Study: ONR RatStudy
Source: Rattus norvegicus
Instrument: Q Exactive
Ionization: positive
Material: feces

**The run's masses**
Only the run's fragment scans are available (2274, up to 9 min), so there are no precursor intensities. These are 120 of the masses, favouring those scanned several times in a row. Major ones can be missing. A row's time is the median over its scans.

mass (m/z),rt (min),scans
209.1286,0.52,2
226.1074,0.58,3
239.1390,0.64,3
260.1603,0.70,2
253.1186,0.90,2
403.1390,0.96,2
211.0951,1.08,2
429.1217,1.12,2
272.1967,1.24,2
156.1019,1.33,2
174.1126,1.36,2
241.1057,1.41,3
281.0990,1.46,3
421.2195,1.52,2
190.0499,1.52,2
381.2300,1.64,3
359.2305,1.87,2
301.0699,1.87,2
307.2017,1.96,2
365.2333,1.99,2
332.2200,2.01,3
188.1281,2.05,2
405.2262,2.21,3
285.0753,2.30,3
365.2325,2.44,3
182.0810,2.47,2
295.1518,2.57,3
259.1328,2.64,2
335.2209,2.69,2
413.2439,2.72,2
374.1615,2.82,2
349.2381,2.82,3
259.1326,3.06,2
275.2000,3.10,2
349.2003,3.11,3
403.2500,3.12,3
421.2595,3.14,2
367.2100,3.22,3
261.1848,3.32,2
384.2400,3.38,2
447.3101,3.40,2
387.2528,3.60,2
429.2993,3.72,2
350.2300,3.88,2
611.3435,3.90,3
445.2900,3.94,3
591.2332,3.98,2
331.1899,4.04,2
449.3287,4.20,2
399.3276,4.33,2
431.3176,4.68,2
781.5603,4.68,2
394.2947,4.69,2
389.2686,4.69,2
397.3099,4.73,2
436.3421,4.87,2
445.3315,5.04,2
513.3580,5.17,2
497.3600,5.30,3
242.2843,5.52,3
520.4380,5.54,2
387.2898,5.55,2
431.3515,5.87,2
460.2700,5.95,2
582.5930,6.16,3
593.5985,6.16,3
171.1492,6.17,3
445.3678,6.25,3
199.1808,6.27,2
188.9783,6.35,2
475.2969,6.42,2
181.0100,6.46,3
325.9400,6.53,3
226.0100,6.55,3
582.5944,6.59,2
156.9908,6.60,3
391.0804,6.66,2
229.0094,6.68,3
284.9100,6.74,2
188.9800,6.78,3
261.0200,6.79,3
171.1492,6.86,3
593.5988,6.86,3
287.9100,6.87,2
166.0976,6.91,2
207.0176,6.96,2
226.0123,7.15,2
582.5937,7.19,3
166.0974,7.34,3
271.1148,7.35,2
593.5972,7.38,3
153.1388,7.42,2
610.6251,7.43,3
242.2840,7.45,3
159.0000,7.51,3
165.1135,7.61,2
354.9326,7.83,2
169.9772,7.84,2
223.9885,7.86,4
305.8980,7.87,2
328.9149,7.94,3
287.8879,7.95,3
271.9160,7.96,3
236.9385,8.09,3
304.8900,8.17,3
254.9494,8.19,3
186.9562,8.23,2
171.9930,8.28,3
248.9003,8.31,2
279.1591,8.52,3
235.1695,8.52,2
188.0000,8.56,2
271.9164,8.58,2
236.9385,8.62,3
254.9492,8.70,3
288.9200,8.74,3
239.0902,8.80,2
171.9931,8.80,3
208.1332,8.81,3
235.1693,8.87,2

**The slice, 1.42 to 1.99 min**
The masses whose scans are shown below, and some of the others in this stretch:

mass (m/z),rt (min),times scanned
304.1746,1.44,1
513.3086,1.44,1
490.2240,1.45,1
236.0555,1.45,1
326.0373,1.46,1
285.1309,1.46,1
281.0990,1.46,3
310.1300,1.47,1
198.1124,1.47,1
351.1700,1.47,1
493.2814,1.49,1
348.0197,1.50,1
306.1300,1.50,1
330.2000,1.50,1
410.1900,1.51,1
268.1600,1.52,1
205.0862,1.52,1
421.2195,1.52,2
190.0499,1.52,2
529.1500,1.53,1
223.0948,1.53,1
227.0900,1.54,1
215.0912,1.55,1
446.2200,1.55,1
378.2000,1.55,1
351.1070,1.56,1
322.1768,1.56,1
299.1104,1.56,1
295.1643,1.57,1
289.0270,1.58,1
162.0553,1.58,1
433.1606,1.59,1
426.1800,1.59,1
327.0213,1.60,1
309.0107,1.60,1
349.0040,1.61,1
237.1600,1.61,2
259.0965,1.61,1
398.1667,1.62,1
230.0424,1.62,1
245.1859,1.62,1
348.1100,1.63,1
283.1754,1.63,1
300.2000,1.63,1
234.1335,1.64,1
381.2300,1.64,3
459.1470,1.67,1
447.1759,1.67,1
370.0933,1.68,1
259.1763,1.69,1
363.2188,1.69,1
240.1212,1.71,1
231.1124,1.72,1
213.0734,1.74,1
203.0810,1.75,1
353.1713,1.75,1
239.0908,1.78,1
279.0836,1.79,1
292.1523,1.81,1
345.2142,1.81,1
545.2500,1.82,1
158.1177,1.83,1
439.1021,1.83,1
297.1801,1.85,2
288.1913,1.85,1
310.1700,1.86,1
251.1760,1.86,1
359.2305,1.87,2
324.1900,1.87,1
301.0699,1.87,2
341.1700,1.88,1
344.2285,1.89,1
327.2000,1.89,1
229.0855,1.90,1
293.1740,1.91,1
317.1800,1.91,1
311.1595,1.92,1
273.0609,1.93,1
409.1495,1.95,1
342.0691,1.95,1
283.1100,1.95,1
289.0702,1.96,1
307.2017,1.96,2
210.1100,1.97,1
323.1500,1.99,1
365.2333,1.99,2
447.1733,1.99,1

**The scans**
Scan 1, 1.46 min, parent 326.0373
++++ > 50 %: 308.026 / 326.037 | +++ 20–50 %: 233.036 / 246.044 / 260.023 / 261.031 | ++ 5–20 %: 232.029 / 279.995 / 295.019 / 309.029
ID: Likely Urothion, CSc1c(C(O)CO)sc2nc3nc(N)[nH]c(=O)c3nc12 (C11H11N5O3S2, [M+H]+).
Assigned peaks:
- 326.037 C11H12N5O3S2+ precursor
- 308.026 C11H10N5O2S2+ (H2O lost)
- 295.019 C10H9N5O2S2+•
- 279.995 C9H6N5O2S2+ (C2H6O lost)
- 261.031 C10H7N5O2S+•
- 260.023 C10H6N5O2S+
- 246.044 C10H8N5OS+ (CH4O2S lost)
- 232.029 C9H6N5OS+ (C2H6O2S lost)
Ranked candidates for C11H11N5O3S2 [M+H]+:
- Urothion, CSc1c(C(O)CO)sc2nc3nc(N)[nH]c(=O)c3nc12: 0.77
- not listed: 0.23

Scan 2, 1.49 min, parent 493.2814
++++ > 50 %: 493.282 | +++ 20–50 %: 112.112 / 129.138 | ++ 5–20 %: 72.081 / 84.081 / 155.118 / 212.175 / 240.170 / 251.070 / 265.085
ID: [M+H]+ of C28H36N4O4; a weak lead is O=C1C2c3cc(ccc3OC2c2ccc(O)cc2)C2CC(O)=NCCCN1CCCCNCCCN2 or something close to it.
Assigned peaks:
- 493.282 C28H37N4O4+ precursor
- 265.085 C17H13O3+
- 251.070 C16H11O3+
- 240.170 C12H22N3O2+
- 212.175 C11H22N3O+
- 155.118 C8H15N2O+
- 129.138 C7H17N2+
- 112.112 C7H14N+
- 84.081 C5H10N+
- 72.081 C4H10N+
Ranked candidates for C28H36N4O4 [M+H]+:
- O=C1C2c3cc(ccc3OC2c2ccc(O)cc2)C2CC(O)=NCCCN1CCCCNCCCN2: 0.36
- O=C1CC2NCCCNCCCCN(CCCN1)C(=O)C1c3c(cccc32)OC1c1ccc(O)cc1: 0.12
- O=C1CC2NCCCNCCCCN(CCCN1)C(=O)C=Cc1ccc(O)c(c1)Oc1ccc2cc1: 0.09
- O=C1CC2NCCCCNCCCN(CCCN1)C(=O)C1c3cc2ccc3OC1c1ccc(O)cc1: 0.06
- not listed: 0.37

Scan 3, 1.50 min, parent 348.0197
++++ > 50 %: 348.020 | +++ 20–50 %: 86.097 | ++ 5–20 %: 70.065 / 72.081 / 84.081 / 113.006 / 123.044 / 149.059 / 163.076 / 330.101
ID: Appears at about the same time as scan 1, and the two masses fit one molecule, C11H11N5O3S2, as [M+H]+ there and [M+Na]+ here. So this ion is probably C11H11N5NaO3S2+.

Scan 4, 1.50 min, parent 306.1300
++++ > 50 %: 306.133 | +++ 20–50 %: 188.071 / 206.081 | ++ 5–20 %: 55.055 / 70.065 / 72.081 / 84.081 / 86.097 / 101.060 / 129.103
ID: Fragments with one fitting formula: 129.103 C6H13N2O+, 86.097 C5H12N+, 84.081 C5H10N+, 72.081 C4H10N+, 70.065 C4H8N+, 55.055 C4H7+. Often a marker: 86.097 (leucine or isoleucine immonium), 84.081 (lysine or pipecolate immonium), 70.065 (proline immonium); isomers are possible. No confident formula. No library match.

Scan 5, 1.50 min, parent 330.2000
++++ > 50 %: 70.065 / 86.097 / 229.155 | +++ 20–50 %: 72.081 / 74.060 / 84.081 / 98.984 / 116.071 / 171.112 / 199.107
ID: C15H28N3O5+; most likely C15H27N3O5 as [M+H]+. No structure assigned.
Assigned peaks:
- 229.155 C11H21N2O3+
- 199.107 C9H15N2O3+
- 171.112 C8H15N2O2+
- 116.071 C5H10NO2+
- 86.097 C5H12N+
- 84.081 C5H10N+
- 74.060 C3H8NO+
- 72.081 C4H10N+
- 70.065 C4H8N+
Ranked candidates for C15H27N3O5 [M+H]+:
- Thr-Ile-Pro, CCC(C)C(NC(=O)C(N)C(C)O)C(=O)N1CCCC1C(=O)O: 0.18
- Thr-Pro-Ile, CCC(C)C(NC(=O)C1CCCN1C(=O)C(N)C(C)O)C(=O)O: 0.04
- not listed: 0.78

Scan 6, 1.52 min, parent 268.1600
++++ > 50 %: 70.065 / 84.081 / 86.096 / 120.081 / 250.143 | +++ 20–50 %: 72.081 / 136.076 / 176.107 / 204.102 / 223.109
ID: No confident formula. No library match.

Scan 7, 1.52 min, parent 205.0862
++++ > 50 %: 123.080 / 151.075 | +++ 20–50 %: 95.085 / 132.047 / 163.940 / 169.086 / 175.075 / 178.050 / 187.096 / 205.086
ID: Mass differences fit CH2O to 175.075. Fragments with one fitting formula: 95.085 C7H11+. No confident formula. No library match.

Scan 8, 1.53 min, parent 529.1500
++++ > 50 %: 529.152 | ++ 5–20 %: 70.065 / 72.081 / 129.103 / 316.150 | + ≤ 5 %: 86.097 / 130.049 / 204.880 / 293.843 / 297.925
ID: Tentatively CN1CCN(c2ccc(S(=O)(=O)c3ccc(N4CCN(C)CC4)c(N=C=S)c3)cc2N=C=S)CC1 (C24H28N6O2S3, [M+H]+).
Assigned peaks:
- 529.152 C24H29N6O2S3+ precursor
- 129.103 C6H13N2O+
- 86.097 C5H12N+
- 72.081 C4H10N+
- 70.065 C4H8N+
Ranked candidates for C24H28N6O2S3 [M+H]+:
- CN1CCN(c2ccc(S(=O)(=O)c3ccc(N4CCN(C)CC4)c(N=C=S)c3)cc2N=C=S)CC1: 0.56
- not listed: 0.44

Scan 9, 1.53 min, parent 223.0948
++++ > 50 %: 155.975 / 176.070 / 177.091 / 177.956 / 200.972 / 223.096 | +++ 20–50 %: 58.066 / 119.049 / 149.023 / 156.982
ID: Mass differences fit CH2O2 to 177.091. Fragments with one fitting formula: 58.066 C3H8N+. No confident formula. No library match.

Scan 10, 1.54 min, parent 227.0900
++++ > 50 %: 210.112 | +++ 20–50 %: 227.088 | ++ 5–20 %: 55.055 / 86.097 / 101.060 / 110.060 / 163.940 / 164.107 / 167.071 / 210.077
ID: Tentative composition C11H15O5+. This scan alone may not settle the call. Much of the strong signal is not assigned to this ion.

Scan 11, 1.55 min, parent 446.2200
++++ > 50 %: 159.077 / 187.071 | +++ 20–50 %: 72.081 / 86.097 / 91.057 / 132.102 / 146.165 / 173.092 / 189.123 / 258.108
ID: Fragments with one fitting formula: 146.165 C7H20N3+, 86.097 C5H12N+, 72.081 C4H10N+. Often a marker: 86.097 (leucine or isoleucine immonium); isomers are possible. No confident formula. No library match.

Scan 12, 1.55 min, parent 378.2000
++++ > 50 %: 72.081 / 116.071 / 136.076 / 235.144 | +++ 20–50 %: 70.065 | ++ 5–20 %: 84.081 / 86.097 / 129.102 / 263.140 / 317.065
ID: C19H28N3O5+; most likely C19H27N3O5 as [M+H]+. No structure assigned.
Assigned peaks:
- 263.140 C14H19N2O3+
- 235.144 C13H19N2O2+
- 136.076 C8H10NO+
- 129.102 C6H13N2O+
- 116.071 C5H10NO2+
- 86.097 C5H12N+
- 84.081 C5H10N+
- 72.081 C4H10N+
- 70.065 C4H8N+
Ranked candidates for C19H27N3O5 [M+H]+:
- Val-Tyr-Pro, CC(C)C(N)C(=O)NC(Cc1ccc(O)cc1)C(=O)N1CCCC1C(=O)O: 0.27
- Tyr-Val-Pro, CC(C)C(NC(=O)C(N)Cc1ccc(O)cc1)C(=O)N1CCCC1C(=O)O: 0.20
- not listed: 0.53

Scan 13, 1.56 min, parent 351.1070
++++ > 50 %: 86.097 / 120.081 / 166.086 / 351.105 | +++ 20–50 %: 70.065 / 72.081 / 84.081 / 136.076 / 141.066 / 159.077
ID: Fragments with one fitting formula: 141.066 C6H9N2O2+, 120.081 C8H10N+, 86.097 C5H12N+, 84.081 C5H10N+, 72.081 C4H10N+, 70.065 C4H8N+. Often a marker: 120.081 (phenylalanine immonium), 86.097 (leucine or isoleucine immonium), 84.081 (lysine or pipecolate immonium); isomers are possible. No confident formula. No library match.

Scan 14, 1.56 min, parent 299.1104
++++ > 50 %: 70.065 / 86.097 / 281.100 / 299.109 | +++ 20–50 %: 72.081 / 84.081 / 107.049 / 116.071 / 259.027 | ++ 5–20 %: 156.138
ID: Mass differences fit H2O to 281.100. Fragments with one fitting formula: 116.071 C5H10NO2+, 86.097 C5H12N+, 84.081 C5H10N+, 72.081 C4H10N+, 70.065 C4H8N+. Often a marker: 86.097 (leucine or isoleucine immonium), 84.081 (lysine or pipecolate immonium), 70.065 (proline immonium); isomers are possible. No confident formula. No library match.

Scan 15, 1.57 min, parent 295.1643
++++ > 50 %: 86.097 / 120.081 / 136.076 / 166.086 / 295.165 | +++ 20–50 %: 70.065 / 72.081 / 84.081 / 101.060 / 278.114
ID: [M+H]+ of C15H22N2O4; probably H-Tyr-Leu-OH, CC(C)CC(NC(=O)C(N)Cc1ccc(O)cc1)C(=O)O or a near isomer.
Assigned peaks:
- 295.165 C15H23N2O4+ precursor
- 166.086 C9H12NO2+
- 136.076 C8H10NO+
- 120.081 C8H10N+
- 101.060 C5H9O2+
- 86.097 C5H12N+
- 84.081 C5H10N+
- 72.081 C4H10N+
- 70.065 C4H8N+

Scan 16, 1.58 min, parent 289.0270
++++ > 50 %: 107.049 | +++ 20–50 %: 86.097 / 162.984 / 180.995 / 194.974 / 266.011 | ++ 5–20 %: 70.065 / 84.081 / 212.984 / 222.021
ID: Fragments with one fitting formula: 86.097 C5H12N+, 84.081 C5H10N+, 70.065 C4H8N+. Often a marker: 86.097 (leucine or isoleucine immonium), 84.081 (lysine or pipecolate immonium); isomers are possible. No confident formula. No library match.

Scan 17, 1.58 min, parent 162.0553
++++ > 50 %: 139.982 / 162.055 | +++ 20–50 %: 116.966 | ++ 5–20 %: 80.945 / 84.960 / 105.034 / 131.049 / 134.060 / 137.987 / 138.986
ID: Tentative composition C9H8NO2+. Possibly formed in the source. Much of the strong signal is not assigned to this ion.

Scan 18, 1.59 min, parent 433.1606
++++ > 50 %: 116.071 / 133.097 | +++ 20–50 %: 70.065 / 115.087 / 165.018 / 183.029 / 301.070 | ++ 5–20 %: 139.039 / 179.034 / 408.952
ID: Tentative composition C21H25N2O8+.
Assigned peaks:
- 301.070 C16H13O6+
- 183.029 C8H7O5+
- 179.034 C9H7O4+
- 165.018 C8H5O4+
- 139.039 C7H7O3+
- 116.071 C5H10NO2+
- 115.087 C5H11N2O+
- 70.065 C4H8N+

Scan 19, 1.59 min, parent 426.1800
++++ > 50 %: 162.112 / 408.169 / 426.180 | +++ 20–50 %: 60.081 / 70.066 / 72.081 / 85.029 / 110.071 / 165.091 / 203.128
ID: Mass differences fit H2O to 408.169. Candidate ion formulas, none certain: C26H24N3O3+ 0.84. If right, neutral C26H23N3O3, [M+H]+. Assuming C26H24N3O3+: assigned ions: 408.169 C26H22N3O2+, 165.091 C10H13O2+, 110.071 C5H8N3+, 85.029 C4H5O2+, 72.081 C4H10N+, 70.066 C4H8N+, 60.081 C3H10N+. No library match.

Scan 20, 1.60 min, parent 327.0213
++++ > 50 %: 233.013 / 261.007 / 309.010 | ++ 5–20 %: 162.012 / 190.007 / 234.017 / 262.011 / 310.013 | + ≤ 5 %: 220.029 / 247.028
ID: Tentatively Hirudonucleodisulfide b, CSc1c(C(O)CO)sc2nc3[nH]c(=O)[nH]c(=O)c3nc12 (C11H10N4O4S2, [M+H]+).
Assigned peaks:
- 309.010 C11H9N4O3S2+ (H2O lost)
- 233.013 C9H5N4O2S+ (C2H6O2S lost)
- 162.012 C7H4N3S+
Ranked candidates for C11H10N4O4S2 [M+H]+:
- Hirudonucleodisulfide b, CSc1c(C(O)CO)sc2nc3[nH]c(=O)[nH]c(=O)c3nc12: 0.69
- not listed: 0.31

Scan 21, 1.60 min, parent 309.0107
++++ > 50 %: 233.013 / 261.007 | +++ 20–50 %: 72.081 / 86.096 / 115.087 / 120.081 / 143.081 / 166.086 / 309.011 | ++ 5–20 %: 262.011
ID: Tentative composition C11H9N4O3S2+. Another ion of the same compound would help confirm this.

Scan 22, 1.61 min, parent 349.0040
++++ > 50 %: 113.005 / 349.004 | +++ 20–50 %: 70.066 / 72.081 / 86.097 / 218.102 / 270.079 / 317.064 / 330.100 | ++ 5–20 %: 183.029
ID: Elutes with scan 20, and the two masses fit one molecule, C11H10N4O4S2, as [M+H]+ there and [M+Na]+ here. The ion is then C11H10N4NaO4S2+.

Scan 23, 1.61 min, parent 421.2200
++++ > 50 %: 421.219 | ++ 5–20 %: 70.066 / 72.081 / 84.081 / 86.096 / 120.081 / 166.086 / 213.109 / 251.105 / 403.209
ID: Mass differences fit H2O to 403.209. Fragments with one fitting formula: 120.081 C8H10N+, 86.096 C5H12N+, 84.081 C5H10N+, 72.081 C4H10N+, 70.066 C4H8N+. Often a marker: 120.081 (phenylalanine immonium), 86.096 (leucine or isoleucine immonium), 84.081 (lysine or pipecolate immonium); isomers are possible. No confident formula. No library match.

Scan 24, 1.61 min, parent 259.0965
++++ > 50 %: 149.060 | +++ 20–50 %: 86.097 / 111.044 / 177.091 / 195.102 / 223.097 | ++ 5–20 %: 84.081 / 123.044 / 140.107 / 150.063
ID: Fragments with one fitting formula: 86.097 C5H12N+, 84.081 C5H10N+. Often a marker: 86.097 (leucine or isoleucine immonium), 84.081 (lysine or pipecolate immonium); isomers are possible. No confident formula. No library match.

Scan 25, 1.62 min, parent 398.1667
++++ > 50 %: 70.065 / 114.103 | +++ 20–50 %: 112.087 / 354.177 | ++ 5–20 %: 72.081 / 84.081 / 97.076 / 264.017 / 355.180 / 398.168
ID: Mass differences fit CO2 to 354.177. Fragments with one fitting formula: 97.076 C5H9N2+, 84.081 C5H10N+, 72.081 C4H10N+, 70.065 C4H8N+. Often a marker: 70.065 (proline immonium); isomers are possible. Candidate ion formulas, none certain: C16H24N5O7+ 0.09. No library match.

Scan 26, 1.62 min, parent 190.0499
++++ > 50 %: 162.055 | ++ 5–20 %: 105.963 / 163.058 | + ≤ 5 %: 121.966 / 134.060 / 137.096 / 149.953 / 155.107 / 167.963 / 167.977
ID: [M+H]+ of C10H7NO3; a weak lead is Kynurenic acid, O=C(O)c1cc(=O)c2ccccc2[nH]1 or something close to it.
Assigned peaks:
- 162.055 C9H8NO2+ (CO lost)
Ranked candidates for C10H7NO3 [M+H]+:
- Kynurenic acid, O=C(O)c1cc(=O)c2ccccc2[nH]1: 0.27
- 8-hydroxy-2-quinolinecarboxylic acid, O=C(O)c1ccc2cccc(O)c2n1: 0.05
- not listed: 0.68

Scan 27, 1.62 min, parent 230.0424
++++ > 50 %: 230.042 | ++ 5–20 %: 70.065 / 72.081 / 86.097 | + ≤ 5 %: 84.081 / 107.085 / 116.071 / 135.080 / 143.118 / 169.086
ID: The ion is C10H9NNaO4+. Another ion of the same compound would help confirm this.

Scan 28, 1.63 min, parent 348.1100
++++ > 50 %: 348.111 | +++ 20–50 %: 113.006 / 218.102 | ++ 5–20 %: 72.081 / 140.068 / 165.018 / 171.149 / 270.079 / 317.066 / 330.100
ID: Mass differences fit H2O to 330.100. Fragments with one fitting formula: 72.081 C4H10N+. Candidate ion formulas, none certain: C12H23NNaO7S+ 0.18. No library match.

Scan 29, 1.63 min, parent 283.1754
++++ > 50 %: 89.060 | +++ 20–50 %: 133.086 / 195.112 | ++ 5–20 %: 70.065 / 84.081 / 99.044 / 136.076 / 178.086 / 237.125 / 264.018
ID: Tentatively Hexaethylene glycol, OCCOCCOCCOCCOCCOCCO (C12H26O7, [M+H]+).
Assigned peaks:
- 99.044 C5H7O2+
- 89.060 C4H9O2+
Ranked candidates for C12H26O7 [M+H]+:
- Hexaethylene glycol, OCCOCCOCCOCCOCCOCCO: 0.58
- not listed: 0.42

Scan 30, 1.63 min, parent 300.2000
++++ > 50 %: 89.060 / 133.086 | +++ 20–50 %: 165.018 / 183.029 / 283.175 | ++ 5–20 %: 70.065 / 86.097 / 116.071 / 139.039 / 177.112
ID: Appears at about the same time as scan 29, and together they fit one molecule, C12H26O7, as [M+H]+ there and [M+NH4]+ here. Best structure, with high confidence: Hexaethylene glycol, OCCOCCOCCOCCOCCOCCO (C12H26O7, [M+NH4]+). Class: Organooxygen compounds.
Assigned peaks:
- 283.175 C12H27O7+ (NH3 lost)
- 139.039 C7H7O3+
- 89.060 C4H9O2+
Ranked candidates for C12H26O7 [M+NH4]+:
- Hexaethylene glycol, OCCOCCOCCOCCOCCOCCO: 0.93
- not listed: 0.07

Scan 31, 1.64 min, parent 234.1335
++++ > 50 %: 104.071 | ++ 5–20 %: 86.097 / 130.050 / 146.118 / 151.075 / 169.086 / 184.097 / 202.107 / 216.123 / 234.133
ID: Tentatively Methyl pantothenate, COC(=O)CCNC(=O)C(O)C(C)(C)CO (C10H19NO5, [M+H]+). Class: Carboxylic acids and derivatives.
Assigned peaks:
- 234.133 C10H20NO5+ precursor
- 216.123 C10H18NO4+ (H2O lost)
- 202.107 C9H16NO4+ (CH4O lost)
- 184.097 C9H14NO3+
- 169.086 C9H13O3+
- 151.075 C9H11O2+
- 146.118 C7H16NO2+ (C3H4O3 lost)
- 130.050 C5H8NO3+
- 104.071 C4H10NO2+
- 86.097 C5H12N+
Ranked candidates for C10H19NO5 [M+H]+:
- Methyl pantothenate, COC(=O)CCNC(=O)C(O)C(C)(C)CO: 0.61
- not listed: 0.39

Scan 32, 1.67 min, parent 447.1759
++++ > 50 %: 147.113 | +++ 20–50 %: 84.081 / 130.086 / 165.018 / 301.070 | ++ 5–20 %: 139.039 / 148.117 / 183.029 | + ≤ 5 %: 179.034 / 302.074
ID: C22H27N2O8+; most likely C22H26N2O8 as [M+H]+. No structure assigned.
Assigned peaks:
- 301.070 C16H13O6+
- 183.029 C8H7O5+
- 179.034 C9H7O4+
- 165.018 C8H5O4+
- 147.113 C6H15N2O2+
- 139.039 C7H7O3+
- 130.086 C6H12NO2+
- 84.081 C5H10N+

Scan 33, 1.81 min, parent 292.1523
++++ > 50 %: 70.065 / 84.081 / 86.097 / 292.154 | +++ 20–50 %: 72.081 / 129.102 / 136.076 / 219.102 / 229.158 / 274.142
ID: Tentative composition C16H22NO4+. This scan alone may not settle the call.
Assigned peaks:
- 292.154 C16H22NO4+ precursor
- 274.142 C16H20NO3+ (H2O lost)
- 219.102 C13H15O3+ (C3H7NO lost)
- 136.076 C8H10NO+
- 86.097 C5H12N+
- 84.081 C5H10N+
- 72.081 C4H10N+
- 70.065 C4H8N+

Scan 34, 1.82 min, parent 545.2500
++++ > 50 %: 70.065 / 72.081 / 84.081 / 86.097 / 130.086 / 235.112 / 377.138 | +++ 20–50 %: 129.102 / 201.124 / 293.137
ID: Fragments with one fitting formula: 86.097 C5H12N+, 84.081 C5H10N+, 72.081 C4H10N+, 70.065 C4H8N+. Often a marker: 86.097 (leucine or isoleucine immonium), 84.081 (lysine or pipecolate immonium), 70.065 (proline immonium); isomers are possible. No confident formula. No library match.

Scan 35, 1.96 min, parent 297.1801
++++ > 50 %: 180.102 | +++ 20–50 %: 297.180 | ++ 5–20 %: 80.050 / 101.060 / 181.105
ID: Tentative composition C15H25N2O4+. This scan alone may not settle the call.
Assigned peaks:
- 297.180 C15H25N2O4+ precursor
- 180.102 C10H14NO2+
- 101.060 C5H9O2+
- 80.050 C5H6N+

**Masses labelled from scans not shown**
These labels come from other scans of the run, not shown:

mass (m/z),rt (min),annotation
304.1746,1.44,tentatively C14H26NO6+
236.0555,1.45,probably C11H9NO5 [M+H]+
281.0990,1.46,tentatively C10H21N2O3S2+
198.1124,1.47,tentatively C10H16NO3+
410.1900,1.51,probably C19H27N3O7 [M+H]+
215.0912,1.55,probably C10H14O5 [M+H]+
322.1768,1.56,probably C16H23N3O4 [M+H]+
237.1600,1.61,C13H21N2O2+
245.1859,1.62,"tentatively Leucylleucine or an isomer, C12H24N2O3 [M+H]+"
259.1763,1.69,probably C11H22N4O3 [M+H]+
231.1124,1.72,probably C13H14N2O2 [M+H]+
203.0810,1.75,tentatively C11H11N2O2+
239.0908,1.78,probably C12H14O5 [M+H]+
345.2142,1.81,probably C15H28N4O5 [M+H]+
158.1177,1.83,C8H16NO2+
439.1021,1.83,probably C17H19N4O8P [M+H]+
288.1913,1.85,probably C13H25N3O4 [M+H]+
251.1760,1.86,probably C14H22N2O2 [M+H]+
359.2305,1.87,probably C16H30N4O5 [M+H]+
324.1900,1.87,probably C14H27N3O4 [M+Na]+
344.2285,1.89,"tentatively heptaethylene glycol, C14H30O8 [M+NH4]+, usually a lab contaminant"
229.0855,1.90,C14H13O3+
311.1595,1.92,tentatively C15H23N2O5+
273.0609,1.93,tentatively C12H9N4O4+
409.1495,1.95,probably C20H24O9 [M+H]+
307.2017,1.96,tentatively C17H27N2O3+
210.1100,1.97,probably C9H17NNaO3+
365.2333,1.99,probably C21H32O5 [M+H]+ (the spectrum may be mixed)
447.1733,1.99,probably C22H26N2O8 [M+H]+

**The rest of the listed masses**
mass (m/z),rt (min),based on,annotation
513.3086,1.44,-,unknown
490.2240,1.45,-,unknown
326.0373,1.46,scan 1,"likely Urothion, C11H11N5O3S2 [M+H]+"
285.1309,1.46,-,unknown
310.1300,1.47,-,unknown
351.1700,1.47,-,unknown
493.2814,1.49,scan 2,"tentatively O=C1C2c3cc(ccc3OC2c2ccc(O)cc2)C2CC(O)=NCCCN1CCCCNCCCN2 or an isomer, C28H36N4O4 [M+H]+"
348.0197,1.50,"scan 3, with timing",probably [M+Na]+ of the molecule that gives 326.0373 (likely Urothion)
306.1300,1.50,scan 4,unknown
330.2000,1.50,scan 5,probably C15H27N3O5 [M+H]+
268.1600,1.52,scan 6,unknown
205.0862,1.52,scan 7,unknown
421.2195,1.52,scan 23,unknown
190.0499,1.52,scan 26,"tentatively Kynurenic acid or an isomer, C10H7NO3 [M+H]+"
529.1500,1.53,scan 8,"tentatively CN1CCN(c2ccc(S(=O)(=O)c3ccc(N4CCN(C)CC4)c(N=C=S)c3)cc2N=C=S)CC1, C24H28N6O2S3 [M+H]+"
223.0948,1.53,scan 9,unknown
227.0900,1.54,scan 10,tentatively C11H15O5+ (the spectrum may be mixed)
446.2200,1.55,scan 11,unknown
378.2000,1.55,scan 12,probably C19H27N3O5 [M+H]+
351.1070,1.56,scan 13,unknown
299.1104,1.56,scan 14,unknown
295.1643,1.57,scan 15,"likely H-Tyr-Leu-OH or an isomer, C15H22N2O4 [M+H]+"
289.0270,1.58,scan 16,unknown
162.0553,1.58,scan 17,tentatively C9H8NO2+ (the spectrum may be mixed)
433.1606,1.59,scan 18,tentatively C21H25N2O8+
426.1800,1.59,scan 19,unknown
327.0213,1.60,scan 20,"tentatively Hirudonucleodisulfide b, C11H10N4O4S2 [M+H]+"
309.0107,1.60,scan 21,tentatively C11H9N4O3S2+
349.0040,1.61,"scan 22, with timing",probably [M+Na]+ of the molecule that gives 327.0213 (tentatively Hirudonucleodisulfide b)
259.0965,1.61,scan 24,unknown
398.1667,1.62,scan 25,unknown
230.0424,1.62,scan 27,probably C10H9NNaO4+
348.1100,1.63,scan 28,unknown
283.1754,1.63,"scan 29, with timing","probably [M+H]+ of the molecule that gives 300.2000 (Hexaethylene glycol), usually a lab contaminant"
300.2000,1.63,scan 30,"Hexaethylene glycol, C12H26O7 [M+NH4]+, usually a lab contaminant"
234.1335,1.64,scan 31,"tentatively Methyl pantothenate, C10H19NO5 [M+H]+"
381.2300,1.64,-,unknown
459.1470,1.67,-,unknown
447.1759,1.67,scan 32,probably C22H26N2O8 [M+H]+
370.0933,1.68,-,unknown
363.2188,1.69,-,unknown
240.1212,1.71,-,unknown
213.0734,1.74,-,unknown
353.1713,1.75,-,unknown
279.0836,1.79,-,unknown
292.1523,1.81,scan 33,tentatively C16H22NO4+
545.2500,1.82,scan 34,unknown
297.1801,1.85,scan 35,tentatively C15H25N2O4+
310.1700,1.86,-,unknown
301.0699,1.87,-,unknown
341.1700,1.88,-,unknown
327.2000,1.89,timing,"probably [M+H]+ of the molecule that gives 344.2285 (tentatively heptaethylene glycol), usually a lab contaminant"
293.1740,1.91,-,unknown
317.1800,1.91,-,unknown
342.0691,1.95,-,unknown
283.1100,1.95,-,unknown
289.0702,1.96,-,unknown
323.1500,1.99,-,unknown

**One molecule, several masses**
- At 1.46 min, 2 masses probably come from one molecule, likely Urothion (C11H11N5O3S2): 326.0373 [M+H]+ and 348.0197 [M+Na]+.
- At 1.60 min, 2 masses probably come from one molecule, tentatively Hirudonucleodisulfide b (C11H10N4O4S2): 327.0213 [M+H]+ and 349.0040 [M+Na]+.
- At 1.63 min, 2 masses probably come from one molecule, Hexaethylene glycol (C12H26O7), usually a lab contaminant: 300.2000 [M+NH4]+ and 283.1754 [M+H]+.
- At 1.89 min, 2 masses probably come from one molecule, tentatively heptaethylene glycol (C14H30O8), usually a lab contaminant: 344.2285 [M+NH4]+ and 327.2000 [M+H]+.